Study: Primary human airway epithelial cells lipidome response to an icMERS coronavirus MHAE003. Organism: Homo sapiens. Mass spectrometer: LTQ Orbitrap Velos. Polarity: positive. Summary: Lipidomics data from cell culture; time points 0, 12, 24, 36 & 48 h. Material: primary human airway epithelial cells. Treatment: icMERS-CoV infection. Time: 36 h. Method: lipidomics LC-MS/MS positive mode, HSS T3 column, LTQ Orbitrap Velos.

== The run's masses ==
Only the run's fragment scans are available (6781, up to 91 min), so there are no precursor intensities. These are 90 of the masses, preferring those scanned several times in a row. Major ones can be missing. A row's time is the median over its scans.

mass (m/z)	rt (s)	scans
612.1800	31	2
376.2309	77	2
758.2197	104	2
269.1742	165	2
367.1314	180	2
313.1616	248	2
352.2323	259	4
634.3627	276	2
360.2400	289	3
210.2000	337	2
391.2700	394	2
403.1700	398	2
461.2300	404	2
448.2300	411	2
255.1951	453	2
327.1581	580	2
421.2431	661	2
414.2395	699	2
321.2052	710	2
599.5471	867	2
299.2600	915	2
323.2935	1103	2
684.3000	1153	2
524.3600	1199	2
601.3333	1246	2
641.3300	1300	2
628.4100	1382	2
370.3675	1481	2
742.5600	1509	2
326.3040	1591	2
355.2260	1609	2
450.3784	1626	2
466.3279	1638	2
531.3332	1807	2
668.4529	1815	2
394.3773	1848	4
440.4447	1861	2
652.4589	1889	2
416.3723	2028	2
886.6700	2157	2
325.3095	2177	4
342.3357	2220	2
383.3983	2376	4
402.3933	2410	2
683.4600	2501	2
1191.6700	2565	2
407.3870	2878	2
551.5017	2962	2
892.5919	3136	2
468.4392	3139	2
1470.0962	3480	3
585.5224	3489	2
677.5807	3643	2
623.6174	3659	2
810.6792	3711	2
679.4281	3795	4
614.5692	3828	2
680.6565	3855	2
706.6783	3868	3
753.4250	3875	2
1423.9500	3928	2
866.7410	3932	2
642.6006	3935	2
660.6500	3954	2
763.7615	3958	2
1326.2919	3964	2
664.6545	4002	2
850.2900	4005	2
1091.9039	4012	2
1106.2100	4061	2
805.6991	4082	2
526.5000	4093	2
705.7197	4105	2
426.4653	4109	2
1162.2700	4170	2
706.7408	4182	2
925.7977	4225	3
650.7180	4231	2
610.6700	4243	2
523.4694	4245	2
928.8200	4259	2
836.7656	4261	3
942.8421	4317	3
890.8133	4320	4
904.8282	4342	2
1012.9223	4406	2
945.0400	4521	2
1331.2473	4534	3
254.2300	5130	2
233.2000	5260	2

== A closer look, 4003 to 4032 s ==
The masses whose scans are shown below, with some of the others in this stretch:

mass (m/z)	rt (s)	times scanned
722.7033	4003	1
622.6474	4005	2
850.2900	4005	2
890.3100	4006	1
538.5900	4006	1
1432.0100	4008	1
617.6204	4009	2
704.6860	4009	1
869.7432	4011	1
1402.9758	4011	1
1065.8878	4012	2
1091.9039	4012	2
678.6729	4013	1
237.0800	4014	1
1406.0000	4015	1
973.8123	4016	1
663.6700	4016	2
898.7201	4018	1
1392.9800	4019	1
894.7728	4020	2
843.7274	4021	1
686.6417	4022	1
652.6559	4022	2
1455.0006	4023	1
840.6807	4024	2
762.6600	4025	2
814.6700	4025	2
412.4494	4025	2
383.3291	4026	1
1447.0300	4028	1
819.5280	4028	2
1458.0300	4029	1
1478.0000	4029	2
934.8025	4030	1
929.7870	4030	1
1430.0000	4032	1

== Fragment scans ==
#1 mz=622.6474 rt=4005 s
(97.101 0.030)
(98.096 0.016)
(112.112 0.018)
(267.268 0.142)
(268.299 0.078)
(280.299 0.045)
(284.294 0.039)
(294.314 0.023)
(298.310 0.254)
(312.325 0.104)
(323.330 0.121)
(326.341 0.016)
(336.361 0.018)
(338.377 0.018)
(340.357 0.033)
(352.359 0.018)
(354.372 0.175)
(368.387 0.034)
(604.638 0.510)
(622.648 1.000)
Likely formula C41H83NO2 ([M+H]+, ion C41H84NO2+).
Annotated peaks:
- 622.648 C41H84NO2+ precursor
- 604.638 C41H82NO+ (loss of H2O)
- 368.387 C24H50NO+
- 354.372 C23H48NO+
- 340.357 C22H46NO+
- 323.330 C22H43O+
- 312.325 C20H42NO+
- 298.310 C19H40NO+
- 294.314 C20H40N+
- 284.294 C18H38NO+
- 280.299 C19H38N+
- 268.299 C18H38N+
- 267.268 C18H35O+
- 97.101 C7H13+

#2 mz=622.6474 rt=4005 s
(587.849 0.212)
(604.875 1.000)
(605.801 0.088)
Tentative composition C41H84NO2+. Much of the strong signal is not assigned to this ion.

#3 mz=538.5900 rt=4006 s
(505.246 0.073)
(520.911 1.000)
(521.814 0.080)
Tentative composition C36H76NO+.

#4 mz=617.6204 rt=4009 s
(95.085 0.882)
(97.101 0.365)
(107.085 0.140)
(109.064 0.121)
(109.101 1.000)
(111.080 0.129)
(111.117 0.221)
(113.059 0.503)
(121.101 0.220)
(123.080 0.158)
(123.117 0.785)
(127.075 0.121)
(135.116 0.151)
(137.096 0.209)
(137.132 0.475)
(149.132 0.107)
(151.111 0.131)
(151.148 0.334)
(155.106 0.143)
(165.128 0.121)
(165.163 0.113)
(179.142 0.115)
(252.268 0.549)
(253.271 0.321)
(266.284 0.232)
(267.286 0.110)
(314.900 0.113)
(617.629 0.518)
Formula candidates: C42H81O2+ 0.56. Under C42H81O2+: fragments: 179.142 C12H19O+, 165.163 C12H21+, 165.128 C11H17O+, 155.106 C9H15O2+, 151.148 C11H19+, 151.111 C10H15O+, 149.132 C11H17+, 137.132 C10H17+, 137.096 C9H13O+, 135.116 C10H15+, 127.075 C7H11O2+, 123.117 C9H15+, 123.080 C8H11O+, 121.101 C9H13+, 113.059 C6H9O2+, 111.117 C8H15+, 111.080 C7H11O+, 109.101 C8H13+, 109.064 C7H9O+, 107.085 C8H11+, 97.101 C7H13+, 95.085 C7H11+. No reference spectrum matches.

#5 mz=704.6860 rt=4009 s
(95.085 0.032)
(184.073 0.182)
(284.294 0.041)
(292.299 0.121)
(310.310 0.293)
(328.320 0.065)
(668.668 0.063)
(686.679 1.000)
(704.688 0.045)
A weak lead: Cer 46:2;O2, C46H89NO3, [M+H]+.
Annotated peaks:
- 704.688 C46H90NO3+ precursor
- 686.679 C46H88NO2+ (loss of H2O)
- 668.668 C46H86NO+ (loss of 2 H2O)
- 328.320 C20H42NO2+
- 310.310 C20H40NO+
- 292.299 C20H38N+
- 284.294 C18H38NO+

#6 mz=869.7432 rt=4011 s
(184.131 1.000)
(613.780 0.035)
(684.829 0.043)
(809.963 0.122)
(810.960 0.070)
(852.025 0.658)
Tentative composition C51H102N2O6P+. This scan alone may not settle the call.

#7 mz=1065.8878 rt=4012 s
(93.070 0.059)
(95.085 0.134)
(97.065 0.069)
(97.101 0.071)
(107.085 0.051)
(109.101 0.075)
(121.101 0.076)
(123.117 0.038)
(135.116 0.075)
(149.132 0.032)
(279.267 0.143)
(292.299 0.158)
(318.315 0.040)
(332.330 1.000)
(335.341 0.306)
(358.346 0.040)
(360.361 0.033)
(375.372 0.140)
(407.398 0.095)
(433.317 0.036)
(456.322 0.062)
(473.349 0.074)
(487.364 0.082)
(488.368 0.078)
By mass alone: 135.116 C10H15+, 121.101 C9H13+, 109.101 C8H13+, 107.085 C8H11+, 97.101 C7H13+, 95.085 C7H11+, 93.070 C7H9+. Formula: undetermined. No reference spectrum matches.

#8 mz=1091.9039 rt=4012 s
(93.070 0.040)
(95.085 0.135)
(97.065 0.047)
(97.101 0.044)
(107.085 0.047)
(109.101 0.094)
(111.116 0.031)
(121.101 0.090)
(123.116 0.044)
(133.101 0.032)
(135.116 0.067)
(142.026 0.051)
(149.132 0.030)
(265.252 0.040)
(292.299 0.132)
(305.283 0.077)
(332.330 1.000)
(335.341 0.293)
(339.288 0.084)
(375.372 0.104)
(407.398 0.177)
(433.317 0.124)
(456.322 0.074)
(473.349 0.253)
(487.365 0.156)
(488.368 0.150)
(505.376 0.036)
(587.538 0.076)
By mass alone: 135.116 C10H15+, 121.101 C9H13+, 109.101 C8H13+, 95.085 C7H11+. Formula: undetermined. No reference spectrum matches.

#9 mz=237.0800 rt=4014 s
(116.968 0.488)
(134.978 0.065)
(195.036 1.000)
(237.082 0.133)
Reads as inorganic or metal-containing ion.

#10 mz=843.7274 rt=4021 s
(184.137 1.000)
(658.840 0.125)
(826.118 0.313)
Likely the lipid SM 44:1;O2 (C49H99N2O6P, [M+H]+). This scan alone may not settle the call.

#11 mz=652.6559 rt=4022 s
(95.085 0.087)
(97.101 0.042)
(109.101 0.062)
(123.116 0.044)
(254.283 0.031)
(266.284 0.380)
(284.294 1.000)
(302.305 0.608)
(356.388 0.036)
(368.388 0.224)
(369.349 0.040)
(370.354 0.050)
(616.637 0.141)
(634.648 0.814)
Likely formula C42H85NO3 ([M+H]+, ion C42H86NO3+). Class: Sphingolipids. This scan alone may not settle the call.
Annotated peaks:
- 634.648 C42H84NO2+ (loss of H2O)
- 616.637 C42H82NO+ (loss of 2 H2O)
- 368.388 C24H50NO+
- 302.305 C18H40NO2+
- 284.294 C18H38NO+
- 266.284 C18H36N+
- 123.116 C9H15+
- 109.101 C8H13+
- 97.101 C7H13+
- 95.085 C7H11+

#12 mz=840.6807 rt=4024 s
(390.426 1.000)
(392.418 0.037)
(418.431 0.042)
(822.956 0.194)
Ion formula C49H95NO7P+; adduct and structure open. This scan alone may not settle the call.

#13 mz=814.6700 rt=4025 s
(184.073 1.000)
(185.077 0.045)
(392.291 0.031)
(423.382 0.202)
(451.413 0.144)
The ion is best explained as C47H93NO7P+.
Annotated peaks:
- 451.413 C29H55O3+
- 423.382 C27H51O3+
- 184.073 C5H15NO4P+

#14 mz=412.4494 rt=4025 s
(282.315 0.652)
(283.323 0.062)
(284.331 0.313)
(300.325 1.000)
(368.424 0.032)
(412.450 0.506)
Likely formula C27H58NO ([M]+, ion C27H58NO+). Class: Organonitrogen compounds.
Annotated peaks:
- 412.450 C27H58NO+ precursor
- 300.325 C19H42NO+ (loss of C8H16)
- 284.331 C19H42N+ (loss of C8H16O)
- 282.315 C19H40N+ (loss of C8H18O)

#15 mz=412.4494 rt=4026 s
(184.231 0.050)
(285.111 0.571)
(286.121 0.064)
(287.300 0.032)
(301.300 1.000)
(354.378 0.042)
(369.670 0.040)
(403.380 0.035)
Ion formula C27H58NO+; adduct and structure open. This scan alone may not settle the call. Much of the strong signal is not assigned to this ion.

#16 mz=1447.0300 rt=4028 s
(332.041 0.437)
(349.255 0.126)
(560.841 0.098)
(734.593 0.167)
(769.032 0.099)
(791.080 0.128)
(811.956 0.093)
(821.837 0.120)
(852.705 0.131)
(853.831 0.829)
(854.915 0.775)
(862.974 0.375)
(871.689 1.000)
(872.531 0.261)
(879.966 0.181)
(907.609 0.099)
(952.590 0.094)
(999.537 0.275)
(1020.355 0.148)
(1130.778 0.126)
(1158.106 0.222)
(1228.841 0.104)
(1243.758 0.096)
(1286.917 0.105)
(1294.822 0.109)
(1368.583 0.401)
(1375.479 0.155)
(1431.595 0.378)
Tentative composition C79H150NO17P2+. This ion alone may not settle the call. Much of the strong signal is not assigned to this ion.

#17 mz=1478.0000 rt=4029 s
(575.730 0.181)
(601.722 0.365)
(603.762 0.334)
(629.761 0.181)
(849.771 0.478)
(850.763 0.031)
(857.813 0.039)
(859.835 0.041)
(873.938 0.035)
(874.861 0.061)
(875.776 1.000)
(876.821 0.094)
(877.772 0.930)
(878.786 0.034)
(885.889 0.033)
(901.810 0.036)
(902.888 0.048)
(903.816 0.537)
Tentative composition C81H148NaO17P2+. This scan alone may not settle the call. Much of the strong signal is not assigned to this ion.

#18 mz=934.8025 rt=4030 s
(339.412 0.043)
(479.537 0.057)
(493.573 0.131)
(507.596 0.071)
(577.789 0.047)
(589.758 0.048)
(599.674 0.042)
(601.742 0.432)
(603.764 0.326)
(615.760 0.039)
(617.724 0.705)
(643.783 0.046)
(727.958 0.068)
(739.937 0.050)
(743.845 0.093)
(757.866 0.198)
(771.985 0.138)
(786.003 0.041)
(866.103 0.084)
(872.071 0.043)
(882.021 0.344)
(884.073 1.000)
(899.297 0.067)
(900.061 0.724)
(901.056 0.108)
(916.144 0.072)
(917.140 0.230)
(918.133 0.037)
Tentative composition C57H108NO8+. This scan alone may not settle the call. Much of the strong signal is not assigned to this ion.

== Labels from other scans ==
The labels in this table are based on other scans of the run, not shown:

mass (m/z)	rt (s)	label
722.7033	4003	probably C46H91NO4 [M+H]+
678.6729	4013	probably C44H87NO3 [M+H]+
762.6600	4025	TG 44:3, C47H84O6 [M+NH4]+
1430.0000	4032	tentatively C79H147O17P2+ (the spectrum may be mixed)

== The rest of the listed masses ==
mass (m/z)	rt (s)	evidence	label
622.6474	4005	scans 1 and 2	probably C41H83NO2 [M+H]+
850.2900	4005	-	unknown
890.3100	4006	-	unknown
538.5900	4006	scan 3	tentatively C36H76NO+
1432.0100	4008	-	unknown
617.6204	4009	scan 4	unknown
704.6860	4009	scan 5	tentatively Cer 46:2;O2, C46H89NO3 [M+H]+
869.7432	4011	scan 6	tentatively C51H102N2O6P+
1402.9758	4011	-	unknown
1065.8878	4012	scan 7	unknown
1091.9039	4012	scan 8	unknown
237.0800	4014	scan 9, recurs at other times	probably an inorganic or metal-containing ion (perhaps background, or a peak's tail)
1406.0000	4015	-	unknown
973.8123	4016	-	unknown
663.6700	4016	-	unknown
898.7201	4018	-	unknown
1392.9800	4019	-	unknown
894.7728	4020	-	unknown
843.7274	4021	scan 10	likely SM 44:1;O2, C49H99N2O6P [M+H]+
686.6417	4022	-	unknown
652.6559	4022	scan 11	probably C42H85NO3 [M+H]+
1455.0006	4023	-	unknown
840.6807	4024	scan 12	probably C49H95NO7P+
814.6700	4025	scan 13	C47H93NO7P+
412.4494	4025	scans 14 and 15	probably C27H58NO [M]+
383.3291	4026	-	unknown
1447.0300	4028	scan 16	tentatively C79H150NO17P2+ (the spectrum may be mixed)
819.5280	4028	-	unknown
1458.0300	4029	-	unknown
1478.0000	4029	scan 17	tentatively C81H148NaO17P2+ (the spectrum may be mixed)
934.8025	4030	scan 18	tentatively C57H108NO8+ (the spectrum may be mixed)
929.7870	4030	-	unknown